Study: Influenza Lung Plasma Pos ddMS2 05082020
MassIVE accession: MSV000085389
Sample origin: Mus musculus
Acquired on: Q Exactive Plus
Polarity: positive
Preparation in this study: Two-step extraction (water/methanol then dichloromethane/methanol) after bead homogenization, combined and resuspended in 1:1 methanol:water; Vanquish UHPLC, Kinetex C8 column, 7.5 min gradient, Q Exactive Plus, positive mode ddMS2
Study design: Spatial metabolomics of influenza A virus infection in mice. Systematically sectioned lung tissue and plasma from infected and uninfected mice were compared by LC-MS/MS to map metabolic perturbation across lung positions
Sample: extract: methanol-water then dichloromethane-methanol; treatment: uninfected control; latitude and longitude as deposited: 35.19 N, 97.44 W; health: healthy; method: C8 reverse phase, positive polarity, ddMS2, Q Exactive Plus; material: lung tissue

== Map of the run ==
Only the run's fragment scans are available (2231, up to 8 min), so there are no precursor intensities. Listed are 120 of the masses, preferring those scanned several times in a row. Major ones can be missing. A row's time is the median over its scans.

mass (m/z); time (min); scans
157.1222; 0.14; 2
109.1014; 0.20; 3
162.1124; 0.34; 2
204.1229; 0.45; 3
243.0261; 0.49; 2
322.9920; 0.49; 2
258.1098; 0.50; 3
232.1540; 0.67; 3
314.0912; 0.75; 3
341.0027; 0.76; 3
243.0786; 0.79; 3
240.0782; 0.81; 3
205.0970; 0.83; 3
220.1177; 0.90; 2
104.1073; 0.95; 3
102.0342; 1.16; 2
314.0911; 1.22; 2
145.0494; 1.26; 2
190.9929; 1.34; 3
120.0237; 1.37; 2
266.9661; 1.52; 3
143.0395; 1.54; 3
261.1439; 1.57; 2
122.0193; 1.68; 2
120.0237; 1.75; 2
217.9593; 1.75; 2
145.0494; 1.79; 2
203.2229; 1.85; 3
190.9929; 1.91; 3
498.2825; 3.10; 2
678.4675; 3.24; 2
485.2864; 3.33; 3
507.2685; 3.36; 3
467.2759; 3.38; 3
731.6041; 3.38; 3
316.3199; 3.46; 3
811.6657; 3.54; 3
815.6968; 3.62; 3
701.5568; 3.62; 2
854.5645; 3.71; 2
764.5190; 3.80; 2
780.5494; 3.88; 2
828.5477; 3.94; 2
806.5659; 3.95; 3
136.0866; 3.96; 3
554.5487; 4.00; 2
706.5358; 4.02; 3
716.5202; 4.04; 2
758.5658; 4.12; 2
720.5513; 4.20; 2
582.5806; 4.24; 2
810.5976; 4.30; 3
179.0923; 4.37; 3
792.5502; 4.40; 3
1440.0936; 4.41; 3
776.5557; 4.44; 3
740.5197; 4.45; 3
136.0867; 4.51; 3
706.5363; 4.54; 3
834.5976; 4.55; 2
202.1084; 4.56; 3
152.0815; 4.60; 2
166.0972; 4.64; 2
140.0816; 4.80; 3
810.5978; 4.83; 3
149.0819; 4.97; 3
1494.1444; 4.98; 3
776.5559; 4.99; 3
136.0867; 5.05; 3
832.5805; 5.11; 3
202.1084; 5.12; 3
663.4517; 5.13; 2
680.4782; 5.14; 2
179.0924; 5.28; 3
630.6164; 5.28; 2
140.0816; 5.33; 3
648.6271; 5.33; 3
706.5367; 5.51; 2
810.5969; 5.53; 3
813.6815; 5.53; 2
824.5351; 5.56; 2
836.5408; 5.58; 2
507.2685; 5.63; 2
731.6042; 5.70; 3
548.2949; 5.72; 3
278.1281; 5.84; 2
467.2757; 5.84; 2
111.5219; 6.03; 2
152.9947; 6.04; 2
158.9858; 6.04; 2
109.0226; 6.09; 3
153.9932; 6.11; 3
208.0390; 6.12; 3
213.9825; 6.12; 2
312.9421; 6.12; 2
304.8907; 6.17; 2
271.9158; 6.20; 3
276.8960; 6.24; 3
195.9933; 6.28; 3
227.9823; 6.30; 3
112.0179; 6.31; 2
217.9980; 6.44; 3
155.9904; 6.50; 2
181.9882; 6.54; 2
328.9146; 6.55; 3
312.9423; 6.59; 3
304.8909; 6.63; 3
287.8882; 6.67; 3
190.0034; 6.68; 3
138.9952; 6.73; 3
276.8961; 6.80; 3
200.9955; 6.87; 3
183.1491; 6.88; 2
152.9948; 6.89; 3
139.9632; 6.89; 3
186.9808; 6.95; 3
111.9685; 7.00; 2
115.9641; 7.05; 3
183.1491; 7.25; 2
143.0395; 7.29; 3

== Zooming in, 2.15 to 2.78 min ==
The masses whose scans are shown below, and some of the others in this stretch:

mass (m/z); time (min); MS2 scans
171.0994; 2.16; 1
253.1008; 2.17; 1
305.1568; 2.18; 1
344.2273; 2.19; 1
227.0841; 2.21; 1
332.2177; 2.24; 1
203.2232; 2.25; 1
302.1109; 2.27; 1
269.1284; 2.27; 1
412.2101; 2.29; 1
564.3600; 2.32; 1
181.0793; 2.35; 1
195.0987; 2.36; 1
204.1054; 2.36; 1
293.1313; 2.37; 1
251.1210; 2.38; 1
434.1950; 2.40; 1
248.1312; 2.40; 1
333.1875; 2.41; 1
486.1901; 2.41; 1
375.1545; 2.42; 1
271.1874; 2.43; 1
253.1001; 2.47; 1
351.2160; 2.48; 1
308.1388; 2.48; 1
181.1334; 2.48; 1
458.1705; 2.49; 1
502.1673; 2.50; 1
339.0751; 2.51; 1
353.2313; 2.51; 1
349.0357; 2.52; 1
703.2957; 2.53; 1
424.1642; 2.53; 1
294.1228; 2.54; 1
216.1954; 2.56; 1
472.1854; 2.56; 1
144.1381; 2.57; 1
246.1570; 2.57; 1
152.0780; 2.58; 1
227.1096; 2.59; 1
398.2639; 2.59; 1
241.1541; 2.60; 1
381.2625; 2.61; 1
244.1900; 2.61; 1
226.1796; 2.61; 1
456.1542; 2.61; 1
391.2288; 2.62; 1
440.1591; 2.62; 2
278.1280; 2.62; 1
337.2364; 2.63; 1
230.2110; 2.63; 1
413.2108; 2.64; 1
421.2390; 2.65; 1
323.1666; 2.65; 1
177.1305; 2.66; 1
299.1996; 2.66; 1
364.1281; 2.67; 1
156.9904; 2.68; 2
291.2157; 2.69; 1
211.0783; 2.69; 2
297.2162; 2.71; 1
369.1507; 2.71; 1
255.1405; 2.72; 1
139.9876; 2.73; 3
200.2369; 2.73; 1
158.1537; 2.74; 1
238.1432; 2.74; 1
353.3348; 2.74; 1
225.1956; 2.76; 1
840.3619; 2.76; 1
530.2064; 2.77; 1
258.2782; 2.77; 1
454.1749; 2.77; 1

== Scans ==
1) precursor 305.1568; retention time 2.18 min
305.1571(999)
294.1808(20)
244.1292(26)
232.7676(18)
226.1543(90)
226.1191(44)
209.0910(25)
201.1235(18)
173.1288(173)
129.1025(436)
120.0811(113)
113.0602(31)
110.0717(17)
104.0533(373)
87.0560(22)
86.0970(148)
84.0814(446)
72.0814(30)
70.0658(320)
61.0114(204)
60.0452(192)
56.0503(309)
By mass alone: 120.0811 C8H10N+, 113.0602 C6H9O2+, 86.0970 C5H12N+, 84.0814 C5H10N+, 72.0814 C4H10N+, 70.0658 C4H8N+, 60.0452 C2H6NO+, 56.0503 C3H6N+. No formula scored well. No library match.

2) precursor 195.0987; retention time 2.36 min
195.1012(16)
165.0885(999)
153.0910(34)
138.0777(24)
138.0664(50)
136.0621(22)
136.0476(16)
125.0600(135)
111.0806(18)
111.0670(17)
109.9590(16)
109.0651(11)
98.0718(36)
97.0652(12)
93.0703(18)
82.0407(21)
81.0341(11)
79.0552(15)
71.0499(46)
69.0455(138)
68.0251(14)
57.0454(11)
Best ion formula, uncertain: C9H16NaO3+. This ion alone may not settle the call.
Peaks:
- 195.1012 = C9H16NaO3+ (precursor)
- 165.0885 = C8H14NaO2+ loss of CH2O
- 125.0600 = C7H9O2+

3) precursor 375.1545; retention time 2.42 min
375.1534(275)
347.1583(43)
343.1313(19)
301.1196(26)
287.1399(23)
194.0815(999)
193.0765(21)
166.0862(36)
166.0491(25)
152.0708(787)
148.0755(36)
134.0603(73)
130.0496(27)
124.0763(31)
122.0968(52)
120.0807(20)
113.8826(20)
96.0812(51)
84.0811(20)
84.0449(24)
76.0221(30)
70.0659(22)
Likely formula C19H22N2O6 ([M+H]+, ion C19H23N2O6+).
Candidates for C19H22N2O6 [M+H]+, with the chance of each:
- Cc1c(C=O)[nH]c(Cc2[nH]c(C=O)c(C)c2CCC(=O)O)c1CCC(=O)O: 0.46
- Cc1c(Cc2[nH]c(C=O)c(CCC(=O)O)c2C)[nH]c(C=O)c1CCC(=O)O (in silico): 0.03
- other: 0.51
Peaks:
- 375.1534 = C19H23N2O6+ (precursor)
- 194.0815 = C10H12NO3+
- 152.0708 = C8H10NO2+
- 134.0603 = C8H8NO+
- 122.0968 = C8H12N+
- 96.0812 = C6H10N+

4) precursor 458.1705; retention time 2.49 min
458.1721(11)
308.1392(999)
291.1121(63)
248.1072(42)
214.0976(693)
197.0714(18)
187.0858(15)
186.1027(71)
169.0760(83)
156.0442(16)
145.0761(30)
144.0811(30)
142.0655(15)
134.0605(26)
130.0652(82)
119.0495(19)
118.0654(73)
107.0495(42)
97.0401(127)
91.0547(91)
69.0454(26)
Best ion formula, uncertain: C26H24N3O5+.
Peaks:
- 458.1721 = C26H24N3O5+ (precursor)
- 308.1392 = C18H18N3O2+
- 248.1072 = C17H14NO+
- 214.0976 = C12H12N3O+
- 186.1027 = C11H12N3+
- 169.0760 = C11H9N2+
- 130.0652 = C9H8N+
- 118.0654 = C8H8N+
- 107.0495 = C7H7O+
- 97.0401 = C4H5N2O+
- 91.0547 = C7H7+

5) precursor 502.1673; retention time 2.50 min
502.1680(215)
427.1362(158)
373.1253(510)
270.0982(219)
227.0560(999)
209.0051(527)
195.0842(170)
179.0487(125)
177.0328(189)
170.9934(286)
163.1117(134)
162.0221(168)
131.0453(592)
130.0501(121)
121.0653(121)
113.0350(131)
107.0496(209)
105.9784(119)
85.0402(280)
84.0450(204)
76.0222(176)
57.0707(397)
By mass alone: 130.0501 C5H8NO3+, 121.0653 C8H9O+, 113.0350 C4H5N2O2+, 107.0496 C7H7O+, 85.0402 C3H5N2O+, 84.0450 C4H6NO+, 57.0707 C4H9+. No formula scored well. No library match.

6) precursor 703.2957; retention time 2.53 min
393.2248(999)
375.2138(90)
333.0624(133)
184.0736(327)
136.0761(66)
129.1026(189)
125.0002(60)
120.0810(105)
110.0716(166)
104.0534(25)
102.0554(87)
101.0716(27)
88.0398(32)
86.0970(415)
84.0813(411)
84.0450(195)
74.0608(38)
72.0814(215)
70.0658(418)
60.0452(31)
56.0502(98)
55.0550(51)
By mass alone: 120.0810 C8H10N+, 110.0716 C5H8N3+, 102.0554 C4H8NO2+, 86.0970 C5H12N+, 84.0813 C5H10N+, 84.0450 C4H6NO+, 72.0814 C4H10N+, 70.0658 C4H8N+, 56.0502 C3H6N+, 55.0550 C4H7+. No formula scored well. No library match.

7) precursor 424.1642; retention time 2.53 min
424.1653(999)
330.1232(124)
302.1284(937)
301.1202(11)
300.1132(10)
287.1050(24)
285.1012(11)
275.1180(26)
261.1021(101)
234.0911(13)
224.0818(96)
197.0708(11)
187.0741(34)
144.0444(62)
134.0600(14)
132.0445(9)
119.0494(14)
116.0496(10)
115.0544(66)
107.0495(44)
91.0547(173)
The ion is C26H22N3O3+.

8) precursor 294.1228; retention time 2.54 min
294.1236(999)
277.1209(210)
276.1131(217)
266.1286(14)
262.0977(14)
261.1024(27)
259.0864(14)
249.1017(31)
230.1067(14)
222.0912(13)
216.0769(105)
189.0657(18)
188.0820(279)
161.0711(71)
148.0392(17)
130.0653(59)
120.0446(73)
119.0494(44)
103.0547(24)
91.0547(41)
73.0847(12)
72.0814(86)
Tentatively 4-(6-benzyl-4-hydroxy-5-iminopyrazin-2-yl)phenol, N=c1c(Cc2ccccc2)nc(-c2ccc(O)cc2)cn1O (C17H15N3O2, [M+H]+).
Candidates for C17H15N3O2 [M+H]+, with the chance of each:
- 4-(6-benzyl-4-hydroxy-5-iminopyrazin-2-yl)phenol, N=c1c(Cc2ccccc2)nc(-c2ccc(O)cc2)cn1O: 0.56
- N=c1c(Cc2ccccc2)nc(-c2cccc(O)c2)cn1O (in silico): 0.03
- other: 0.41
Peaks:
- 294.1236 = C17H16N3O2+ (precursor)
- 277.1209 = C17H15N3O+•
- 276.1131 = C17H14N3O+ loss of H2O
- 266.1286 = C16H16N3O+ loss of CO
- 262.0977 = C16H12N3O+ loss of CH4O
- 259.0864 = C17H11N2O+ loss of H2O + NH3
- 222.0912 = C15H12NO+ loss of C2H4N2O
- 216.0769 = C11H10N3O2+ loss of C6H6
- 189.0657 = C10H9N2O2+
- 188.0820 = C10H10N3O+
- 161.0711 = C9H9N2O+
- 148.0392 = C8H6NO2+
- 130.0653 = C9H8N+
- 120.0446 = C7H6NO+
- 119.0494 = C8H7O+
- 103.0547 = C8H7+
- 91.0547 = C7H7+

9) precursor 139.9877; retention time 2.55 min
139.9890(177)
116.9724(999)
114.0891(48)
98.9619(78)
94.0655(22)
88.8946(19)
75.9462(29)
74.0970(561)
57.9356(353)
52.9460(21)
Reads as inorganic or metal-containing ion. A better scan would help confirm this.

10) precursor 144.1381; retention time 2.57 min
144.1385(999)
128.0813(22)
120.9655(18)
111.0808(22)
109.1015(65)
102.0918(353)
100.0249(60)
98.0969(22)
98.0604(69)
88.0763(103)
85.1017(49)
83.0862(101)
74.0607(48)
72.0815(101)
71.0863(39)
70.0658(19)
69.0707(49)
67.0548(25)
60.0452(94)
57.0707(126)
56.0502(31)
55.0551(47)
Likely formula C8H17NO ([M+H]+, ion C8H18NO+).
Candidates for C8H17NO [M+H]+, with the chance of each:
- Octanamide, CCCCCCCC(N)=O: 0.11
- other: 0.89
Peaks:
- 144.1385 = C8H18NO+ (precursor)
- 109.1015 = C8H13+ loss of H2O + NH3
- 102.0918 = C5H12NO+ loss of C3H6
- 98.0969 = C6H12N+ loss of C2H6O
- 88.0763 = C4H10NO+ loss of C4H8
- 85.1017 = C6H13+ loss of C2H5NO
- 83.0862 = C6H11+ loss of C2H7NO
- 74.0607 = C3H8NO+ loss of C5H10
- 72.0815 = C4H10N+ loss of C4H8O
- 71.0863 = C5H11+ loss of C3H7NO
- 70.0658 = C4H8N+ loss of C4H10O
- 69.0707 = C5H9+ loss of C3H9NO
- 67.0548 = C5H7+
- 60.0452 = C2H6NO+ loss of C6H12
- 57.0707 = C4H9+ loss of C4H9NO
- 56.0502 = C3H6N+ loss of C5H12O
- 55.0551 = C4H7+ loss of C4H11NO

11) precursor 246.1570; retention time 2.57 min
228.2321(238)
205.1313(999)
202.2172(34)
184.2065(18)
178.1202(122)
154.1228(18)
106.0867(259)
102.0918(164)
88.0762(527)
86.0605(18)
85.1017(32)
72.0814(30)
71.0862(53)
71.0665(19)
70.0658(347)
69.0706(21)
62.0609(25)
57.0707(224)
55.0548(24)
Best ion formula, uncertain: C12H21N3NaO+. This ion alone may not settle the call.
Peaks:
- 205.1313 = C10H18N2NaO+ loss of C2H3N
- 178.1202 = C9H17NNaO+ loss of C3H4N2
- 102.0918 = C5H12NO+
- 88.0762 = C4H10NO+
- 71.0862 = C5H11+
- 70.0658 = C4H8N+
- 57.0707 = C4H9+

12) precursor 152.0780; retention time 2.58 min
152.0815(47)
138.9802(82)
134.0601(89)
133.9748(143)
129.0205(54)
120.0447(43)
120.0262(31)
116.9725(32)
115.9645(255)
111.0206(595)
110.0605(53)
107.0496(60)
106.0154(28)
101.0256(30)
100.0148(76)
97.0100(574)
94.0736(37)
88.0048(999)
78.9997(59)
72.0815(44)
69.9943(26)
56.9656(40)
No formula scored well. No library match.

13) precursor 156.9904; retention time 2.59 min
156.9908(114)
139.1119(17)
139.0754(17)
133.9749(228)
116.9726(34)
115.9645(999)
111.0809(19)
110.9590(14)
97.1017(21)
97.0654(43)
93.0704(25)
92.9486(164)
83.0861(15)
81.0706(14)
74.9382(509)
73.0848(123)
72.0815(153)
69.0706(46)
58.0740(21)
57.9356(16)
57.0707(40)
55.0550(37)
Reads as inorganic or metal-containing ion.

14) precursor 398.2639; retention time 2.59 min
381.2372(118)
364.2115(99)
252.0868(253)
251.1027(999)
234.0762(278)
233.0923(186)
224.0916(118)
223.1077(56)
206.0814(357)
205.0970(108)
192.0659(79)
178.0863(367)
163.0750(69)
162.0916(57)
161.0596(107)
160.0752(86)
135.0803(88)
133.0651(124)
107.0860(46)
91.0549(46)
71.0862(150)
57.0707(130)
By mass alone: 71.0862 C5H11+, 57.0707 C4H9+. No formula scored well. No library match.

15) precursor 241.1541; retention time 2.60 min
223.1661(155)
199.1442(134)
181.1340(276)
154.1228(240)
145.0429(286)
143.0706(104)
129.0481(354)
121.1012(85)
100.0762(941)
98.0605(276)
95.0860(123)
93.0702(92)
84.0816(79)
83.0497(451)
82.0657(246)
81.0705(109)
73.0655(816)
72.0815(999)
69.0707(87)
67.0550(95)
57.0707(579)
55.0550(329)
Best ion formula, uncertain: C12H21N2O3+.
Peaks:
- 199.1442 = C10H19N2O2+ loss of C2H2O
- 181.1340 = C10H17N2O+ loss of C2H4O2
- 154.1228 = C9H16NO+ loss of C3H5NO2
- 143.0706 = C7H11O3+ loss of C5H10N2
- 121.1012 = C9H13+
- 100.0762 = C5H10NO+
- 98.0605 = C5H8NO+
- 95.0860 = C7H11+
- 93.0702 = C7H9+
- 84.0816 = C5H10N+
- 83.0497 = C5H7O+
- 82.0657 = C5H8N+
- 81.0705 = C6H9+
- 73.0655 = C4H9O+
- 72.0815 = C4H10N+
- 69.0707 = C5H9+
- 67.0550 = C5H7+
- 57.0707 = C4H9+
- 55.0550 = C4H7+

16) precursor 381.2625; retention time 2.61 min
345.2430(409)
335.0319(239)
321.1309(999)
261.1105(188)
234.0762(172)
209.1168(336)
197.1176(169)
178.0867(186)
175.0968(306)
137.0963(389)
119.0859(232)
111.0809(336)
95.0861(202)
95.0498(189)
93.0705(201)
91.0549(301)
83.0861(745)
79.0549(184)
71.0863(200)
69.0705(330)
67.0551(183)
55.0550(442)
The ion is C22H37O5+.
Peaks:
- 345.2430 = C22H33O3+ loss of 2 H2O
- 197.1176 = C11H17O3+
- 175.0968 = C8H15O4+
- 137.0963 = C9H13O+
- 119.0859 = C9H11+
- 111.0809 = C7H11O+
- 95.0861 = C7H11+
- 95.0498 = C6H7O+
- 93.0705 = C7H9+
- 91.0549 = C7H7+
- 83.0861 = C6H11+
- 79.0549 = C6H7+
- 71.0863 = C5H11+
- 69.0705 = C5H9+
- 67.0551 = C5H7+
- 55.0550 = C4H7+

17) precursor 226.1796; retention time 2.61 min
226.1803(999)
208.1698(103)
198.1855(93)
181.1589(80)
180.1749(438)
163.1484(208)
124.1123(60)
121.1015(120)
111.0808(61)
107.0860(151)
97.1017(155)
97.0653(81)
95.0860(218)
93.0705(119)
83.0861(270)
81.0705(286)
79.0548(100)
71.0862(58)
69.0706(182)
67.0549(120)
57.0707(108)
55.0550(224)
The ion is C13H24NO2+.
Peaks:
- 226.1803 = C13H24NO2+ (precursor)
- 208.1698 = C13H22NO+ loss of H2O
- 198.1855 = C12H24NO+ loss of CO
- 181.1589 = C12H21O+ loss of CH3NO
- 180.1749 = C12H22N+ loss of CH2O2
- 163.1484 = C12H19+ loss of CH5NO2
- 124.1123 = C8H14N+
- 121.1015 = C9H13+
- 111.0808 = C7H11O+
- 107.0860 = C8H11+
- 97.1017 = C7H13+
- 97.0653 = C6H9O+
- 95.0860 = C7H11+
- 93.0705 = C7H9+
- 83.0861 = C6H11+
- 81.0705 = C6H9+
- 79.0548 = C6H7+
- 71.0862 = C5H11+
- 69.0706 = C5H9+
- 67.0549 = C5H7+
- 57.0707 = C4H9+
- 55.0550 = C4H7+

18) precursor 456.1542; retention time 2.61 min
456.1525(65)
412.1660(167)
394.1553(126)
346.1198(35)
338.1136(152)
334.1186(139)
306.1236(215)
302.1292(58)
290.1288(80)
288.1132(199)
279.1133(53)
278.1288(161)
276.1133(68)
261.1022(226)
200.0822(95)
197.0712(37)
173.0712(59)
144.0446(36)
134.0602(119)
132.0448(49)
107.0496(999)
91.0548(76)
Likely formula C26H21N3O5 ([M+H]+, ion C26H22N3O5+).
Candidates for C26H21N3O5 [M+H]+, with the chance of each:
- c2-hydroperoxy-coelenterazine, O=C1N2C=C(c3ccc(O)cc3)N=C(Cc3ccccc3)C2=NC1(Cc1ccc(O)cc1)OO: 0.27
- coelenterazine dioxetanone, O=C1OOC1(Cc1ccc(O)cc1)Nc1ncc(-c2ccc(O)cc2)nc1Cc1ccccc1: 0.25
- other: 0.48
Peaks:
- 456.1525 = C26H22N3O5+ (precursor)
- 412.1660 = C25H22N3O3+ loss of CO2
- 394.1553 = C25H20N3O2+ loss of CH2O3
- 338.1136 = C18H16N3O4+
- 334.1186 = C19H16N3O3+
- 306.1236 = C18H16N3O2+
- 302.1292 = C19H16N3O+
- 290.1288 = C18H16N3O+
- 288.1132 = C18H14N3O+
- 279.1133 = C17H15N2O2+
- 278.1288 = C17H16N3O+
- 276.1133 = C17H14N3O+
- 261.1022 = C17H13N2O+
- 200.0822 = C11H10N3O+
- 173.0712 = C10H9N2O+
- 134.0602 = C8H8NO+
- 132.0448 = C8H6NO+
- 107.0496 = C7H7O+
- 91.0548 = C7H7+

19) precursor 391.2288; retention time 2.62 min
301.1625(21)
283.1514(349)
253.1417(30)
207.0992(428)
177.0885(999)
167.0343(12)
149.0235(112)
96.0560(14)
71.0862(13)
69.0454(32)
[M+H]+ of C15H30N6O6: Hexa(methoxymethyl)melamine, COCN(COC)c1nc(N(COC)COC)nc(N(COC)COC)n1.
Candidates for C15H30N6O6 [M+H]+, with the chance of each:
- Hexa(methoxymethyl)melamine, COCN(COC)c1nc(N(COC)COC)nc(N(COC)COC)n1: 0.93
- other: 0.07
Peaks:
- 149.0235 = C8H5O3+

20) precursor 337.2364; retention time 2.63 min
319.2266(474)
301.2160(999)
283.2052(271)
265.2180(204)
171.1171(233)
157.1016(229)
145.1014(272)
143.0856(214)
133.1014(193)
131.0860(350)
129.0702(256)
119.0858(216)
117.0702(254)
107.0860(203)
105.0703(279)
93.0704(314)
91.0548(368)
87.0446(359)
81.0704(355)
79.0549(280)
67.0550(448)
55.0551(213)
The ion is C20H33O4+.
Peaks:
- 319.2266 = C20H31O3+ loss of H2O
- 301.2160 = C20H29O2+ loss of 2 H2O
- 265.2180 = C17H29O2+ loss of C3H4O2
- 171.1171 = C13H15+
- 157.1016 = C12H13+
- 145.1014 = C11H13+
- 143.0856 = C11H11+
- 133.1014 = C10H13+
- 131.0860 = C10H11+
- 129.0702 = C10H9+
- 119.0858 = C9H11+
- 117.0702 = C9H9+
- 107.0860 = C8H11+
- 105.0703 = C8H9+
- 93.0704 = C7H9+
- 91.0548 = C7H7+
- 87.0446 = C4H7O2+
- 81.0704 = C6H9+
- 79.0549 = C6H7+
- 67.0550 = C5H7+
- 55.0551 = C4H7+

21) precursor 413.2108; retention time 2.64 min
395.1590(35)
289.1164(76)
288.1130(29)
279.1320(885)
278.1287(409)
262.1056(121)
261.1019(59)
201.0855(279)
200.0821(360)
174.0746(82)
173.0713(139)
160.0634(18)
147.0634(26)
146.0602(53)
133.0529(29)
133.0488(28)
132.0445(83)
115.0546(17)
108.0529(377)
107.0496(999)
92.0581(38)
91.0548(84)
Elutes with scan 19, and together they fit one molecule, C15H30N6O6, as [M+H]+ there and [M+Na]+ here. Likely Hexa(methoxymethyl)melamine, COCN(COC)c1nc(N(COC)COC)nc(N(COC)COC)n1 (C15H30N6O6, [M+Na]+). This ion alone may not settle the call.
Peaks:
- 201.0855 = C6H14N2NaO4+
- 200.0821 = C11H10N3O+
- 174.0746 = C5H13NNaO4+
- 173.0713 = C10H9N2O+
- 146.0602 = C9H8NO+
- 132.0445 = C8H6NO+
- 107.0496 = C7H7O+
- 91.0548 = C7H7+

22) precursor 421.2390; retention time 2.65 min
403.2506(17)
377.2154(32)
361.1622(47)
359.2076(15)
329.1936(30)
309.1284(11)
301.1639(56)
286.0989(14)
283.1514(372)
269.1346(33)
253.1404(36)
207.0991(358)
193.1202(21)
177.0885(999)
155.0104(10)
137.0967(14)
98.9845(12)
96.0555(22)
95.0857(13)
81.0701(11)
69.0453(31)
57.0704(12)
Likely COCOCN(COC)c1nc(N(COC)COC)nc(N(COC)COC)n1 (C16H32N6O7, [M+H]+).
Candidates for C16H32N6O7 [M+H]+, with the chance of each:
- COCOCN(COC)c1nc(N(COC)COC)nc(N(COC)COC)n1: 0.75
- other: 0.25
Peaks:
- 301.1639 = C11H21N6O4+
- 283.1514 = C10H23N2O7+

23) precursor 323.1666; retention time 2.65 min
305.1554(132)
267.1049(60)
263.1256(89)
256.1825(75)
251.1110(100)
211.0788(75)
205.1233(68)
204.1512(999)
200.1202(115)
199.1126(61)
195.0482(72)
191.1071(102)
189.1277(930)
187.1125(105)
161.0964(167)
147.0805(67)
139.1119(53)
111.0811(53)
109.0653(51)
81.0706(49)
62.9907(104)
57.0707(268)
Formula only (level 4): ion C18H27O3S+; adduct uncertain.
Peaks:
- 267.1049 = C14H19O3S+ loss of C4H8
- 251.1110 = C14H19O2S+ loss of C4H8O
- 211.0788 = C11H15O2S+
- 205.1233 = C13H17O2+
- 204.1512 = C14H20O+•
- 200.1202 = C14H16O+•
- 199.1126 = C14H15O+
- 195.0482 = C10H11O2S+
- 191.1071 = C12H15O2+
- 189.1277 = C13H17O+
- 187.1125 = C13H15O+
- 161.0964 = C11H13O+
- 147.0805 = C10H11O+
- 139.1119 = C9H15O+
- 111.0811 = C7H11O+
- 109.0653 = C7H9O+
- 81.0706 = C6H9+
- 62.9907 = CH3OS+
- 57.0707 = C4H9+

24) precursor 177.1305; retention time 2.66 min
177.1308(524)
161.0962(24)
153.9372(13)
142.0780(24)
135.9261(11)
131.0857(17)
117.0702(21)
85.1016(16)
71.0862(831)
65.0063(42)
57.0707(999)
Likely formula C9H20OS ([M+H]+, ion C9H21OS+).
Peaks:
- 177.1308 = C9H21OS+ (precursor)
- 71.0862 = C5H11+
- 65.0063 = CH5OS+
- 57.0707 = C4H9+

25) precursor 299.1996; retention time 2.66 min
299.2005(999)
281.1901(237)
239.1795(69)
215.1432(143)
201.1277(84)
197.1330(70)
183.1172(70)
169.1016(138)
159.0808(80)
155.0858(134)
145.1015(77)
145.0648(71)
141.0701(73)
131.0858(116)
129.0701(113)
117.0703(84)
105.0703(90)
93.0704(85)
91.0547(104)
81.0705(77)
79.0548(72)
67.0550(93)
The ion is C20H27O2+.
Peaks:
- 299.2005 = C20H27O2+ (precursor)
- 281.1901 = C20H25O+ loss of H2O
- 239.1795 = C18H23+ loss of C2H4O2
- 215.1432 = C15H19O+ loss of C5H8O
- 201.1277 = C14H17O+ loss of C6H10O
- 197.1330 = C15H17+
- 183.1172 = C14H15+
- 169.1016 = C13H13+
- 159.0808 = C11H11O+
- 155.0858 = C12H11+
- 145.1015 = C11H13+
- 145.0648 = C10H9O+
- 141.0701 = C11H9+
- 131.0858 = C10H11+
- 129.0701 = C10H9+
- 117.0703 = C9H9+
- 105.0703 = C8H9+
- 93.0704 = C7H9+
- 91.0547 = C7H7+
- 81.0705 = C6H9+
- 79.0548 = C6H7+
- 67.0550 = C5H7+

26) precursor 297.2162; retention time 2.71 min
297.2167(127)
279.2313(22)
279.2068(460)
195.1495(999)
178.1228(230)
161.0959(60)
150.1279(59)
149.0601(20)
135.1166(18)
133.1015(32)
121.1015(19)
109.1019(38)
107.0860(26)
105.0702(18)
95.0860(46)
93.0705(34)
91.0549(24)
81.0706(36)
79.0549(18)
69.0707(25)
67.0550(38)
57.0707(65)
The ion is C16H29N2O3+.
Peaks:
- 297.2167 = C16H29N2O3+ (precursor)
- 279.2068 = C16H27N2O2+ loss of H2O
- 195.1495 = C11H19N2O+
- 178.1228 = C11H16NO+
- 161.0959 = C11H13O+
- 150.1279 = C10H16N+
- 95.0860 = C7H11+
- 57.0707 = C4H9+

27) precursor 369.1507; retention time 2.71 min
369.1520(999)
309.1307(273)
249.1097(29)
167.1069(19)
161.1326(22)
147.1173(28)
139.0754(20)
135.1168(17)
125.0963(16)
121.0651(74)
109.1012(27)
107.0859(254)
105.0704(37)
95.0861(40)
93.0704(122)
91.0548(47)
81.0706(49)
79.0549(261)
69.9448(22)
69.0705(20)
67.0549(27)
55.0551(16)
Likely formula C16H26O8 ([M+Na]+, ion C16H26NaO8+).
Candidates for C16H26O8 [M+Na]+, with the chance of each:
- 3,6,8-triacetyloxyoctyl acetate, CC(=O)OCCC(CCC(CCOC(C)=O)OC(C)=O)OC(C)=O: 0.15
- 2,7,8-triacetyloxyoctyl acetate, CC(=O)OCC(CCCCC(COC(C)=O)OC(C)=O)OC(C)=O: 0.09
- (3,5,6-triacetyloxy-2-methylheptyl) acetate, CC(=O)OCC(C)C(CC(OC(C)=O)C(C)OC(C)=O)OC(C)=O: 0.07
- [6-acetyloxy-2,5-bis(acetyloxymethyl)hexyl] acetate, CC(=O)OCC(CCC(COC(C)=O)COC(C)=O)COC(C)=O: 0.06
- other: 0.63
Peaks:
- 369.1520 = C16H26NaO8+ (precursor)
- 309.1307 = C14H22NaO6+ loss of C2H4O2
- 249.1097 = C12H18NaO4+
- 167.1069 = C10H15O2+
- 161.1326 = C12H17+
- 147.1173 = C11H15+
- 139.0754 = C8H11O2+
- 135.1168 = C10H15+
- 125.0963 = C8H13O+
- 121.0651 = C8H9O+
- 109.1012 = C8H13+
- 107.0859 = C8H11+
- 105.0704 = C8H9+
- 95.0861 = C7H11+
- 93.0704 = C7H9+
- 91.0548 = C7H7+
- 81.0706 = C6H9+
- 79.0549 = C6H7+
- 69.0705 = C5H9+
- 67.0549 = C5H7+
- 55.0551 = C4H7+

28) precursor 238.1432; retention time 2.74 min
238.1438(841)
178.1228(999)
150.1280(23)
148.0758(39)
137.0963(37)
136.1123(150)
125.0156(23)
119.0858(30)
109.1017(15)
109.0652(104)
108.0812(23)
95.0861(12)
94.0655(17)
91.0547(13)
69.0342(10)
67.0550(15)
Likely formula C13H19NO3 ([M+H]+, ion C13H20NO3+). Class: Azoles.
Peaks:
- 238.1438 = C13H20NO3+ (precursor)
- 178.1228 = C11H16NO+ loss of C2H4O2
- 136.1123 = C9H14N+
- 109.0652 = C7H9O+

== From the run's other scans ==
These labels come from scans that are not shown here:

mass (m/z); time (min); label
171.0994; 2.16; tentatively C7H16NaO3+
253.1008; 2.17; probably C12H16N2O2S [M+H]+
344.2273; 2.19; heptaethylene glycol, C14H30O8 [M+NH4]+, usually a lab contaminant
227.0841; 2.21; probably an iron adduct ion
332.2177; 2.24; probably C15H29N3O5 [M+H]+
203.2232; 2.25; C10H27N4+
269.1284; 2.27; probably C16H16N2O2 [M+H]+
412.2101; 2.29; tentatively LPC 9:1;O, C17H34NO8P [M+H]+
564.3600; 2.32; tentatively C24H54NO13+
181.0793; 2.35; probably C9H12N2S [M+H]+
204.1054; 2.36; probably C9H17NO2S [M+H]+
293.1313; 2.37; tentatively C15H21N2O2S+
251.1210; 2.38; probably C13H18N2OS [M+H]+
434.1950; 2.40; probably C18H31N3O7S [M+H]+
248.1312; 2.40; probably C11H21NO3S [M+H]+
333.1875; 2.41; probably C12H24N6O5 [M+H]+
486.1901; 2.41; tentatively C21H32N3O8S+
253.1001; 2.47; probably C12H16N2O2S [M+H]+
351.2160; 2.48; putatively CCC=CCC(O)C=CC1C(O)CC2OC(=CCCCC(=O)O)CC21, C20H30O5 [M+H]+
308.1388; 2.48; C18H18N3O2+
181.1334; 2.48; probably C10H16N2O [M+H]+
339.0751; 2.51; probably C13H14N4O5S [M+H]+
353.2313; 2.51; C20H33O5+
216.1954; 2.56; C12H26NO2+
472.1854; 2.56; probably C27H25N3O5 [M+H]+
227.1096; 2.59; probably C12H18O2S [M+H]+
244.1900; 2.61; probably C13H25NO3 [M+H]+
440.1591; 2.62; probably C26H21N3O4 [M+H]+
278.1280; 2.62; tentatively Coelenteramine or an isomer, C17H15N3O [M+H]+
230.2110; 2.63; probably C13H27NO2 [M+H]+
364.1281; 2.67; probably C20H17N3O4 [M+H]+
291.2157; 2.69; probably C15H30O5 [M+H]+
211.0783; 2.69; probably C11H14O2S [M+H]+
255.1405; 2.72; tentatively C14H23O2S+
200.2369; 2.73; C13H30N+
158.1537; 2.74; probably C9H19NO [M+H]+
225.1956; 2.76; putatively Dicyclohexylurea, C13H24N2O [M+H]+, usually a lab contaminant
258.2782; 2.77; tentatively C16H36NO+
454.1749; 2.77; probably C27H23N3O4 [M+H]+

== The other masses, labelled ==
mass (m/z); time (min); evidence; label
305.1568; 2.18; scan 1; unknown
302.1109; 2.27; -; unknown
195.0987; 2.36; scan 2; tentatively C9H16NaO3+
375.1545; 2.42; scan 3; probably C19H22N2O6 [M+H]+
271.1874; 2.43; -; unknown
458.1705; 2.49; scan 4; tentatively C26H24N3O5+
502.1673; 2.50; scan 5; unknown
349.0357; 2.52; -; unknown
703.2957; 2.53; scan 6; unknown
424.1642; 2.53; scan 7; probably C26H22N3O3+
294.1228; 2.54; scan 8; tentatively 4-(6-benzyl-4-hydroxy-5-iminopyrazin-2-yl)phenol, C17H15N3O2 [M+H]+
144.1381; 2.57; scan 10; probably C8H17NO [M+H]+
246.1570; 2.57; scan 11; tentatively C12H21N3NaO+
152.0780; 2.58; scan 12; unknown
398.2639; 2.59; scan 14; unknown
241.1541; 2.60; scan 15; tentatively C12H21N2O3+
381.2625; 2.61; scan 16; C22H37O5+
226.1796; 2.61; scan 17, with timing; probably [M+H-H2O]+ of the molecule that gives 244.1900 (C13H25NO3)
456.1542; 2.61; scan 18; probably C26H21N3O5 [M+H]+
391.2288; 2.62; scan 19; Hexa(methoxymethyl)melamine, C15H30N6O6 [M+H]+, usually a lab contaminant
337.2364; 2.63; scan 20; C20H33O4+
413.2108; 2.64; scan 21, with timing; probably [M+Na]+ of the molecule that gives 391.2288 (Hexa(methoxymethyl)melamine), usually a lab contaminant
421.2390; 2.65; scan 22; likely COCOCN(COC)c1nc(N(COC)COC)nc(N(COC)COC)n1, C16H32N6O7 [M+H]+, usually a lab contaminant
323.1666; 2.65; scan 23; C18H27O3S+
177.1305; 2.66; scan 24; probably C9H20OS [M+H]+
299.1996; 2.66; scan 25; C20H27O2+
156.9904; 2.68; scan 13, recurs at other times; probably an inorganic or metal-containing ion (perhaps background, or a peak's tail)
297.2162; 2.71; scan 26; C16H29N2O3+
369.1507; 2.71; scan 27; probably C16H26O8 [M+Na]+
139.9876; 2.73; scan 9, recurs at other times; probably an inorganic or metal-containing ion (perhaps background, or a peak's tail)
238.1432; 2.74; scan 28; probably C13H19NO3 [M+H]+
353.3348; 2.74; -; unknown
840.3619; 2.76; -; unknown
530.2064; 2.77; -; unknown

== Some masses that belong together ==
- At 2.61 min, 2 masses probably come from one molecule, C13H25NO3: 244.1900 [M+H]+ and 226.1796 [M+H-H2O]+.
- At 2.62 min, 2 masses probably come from one molecule, Hexa(methoxymethyl)melamine (C15H30N6O6), usually a lab contaminant: 391.2288 [M+H]+ and 413.2108 [M+Na]+.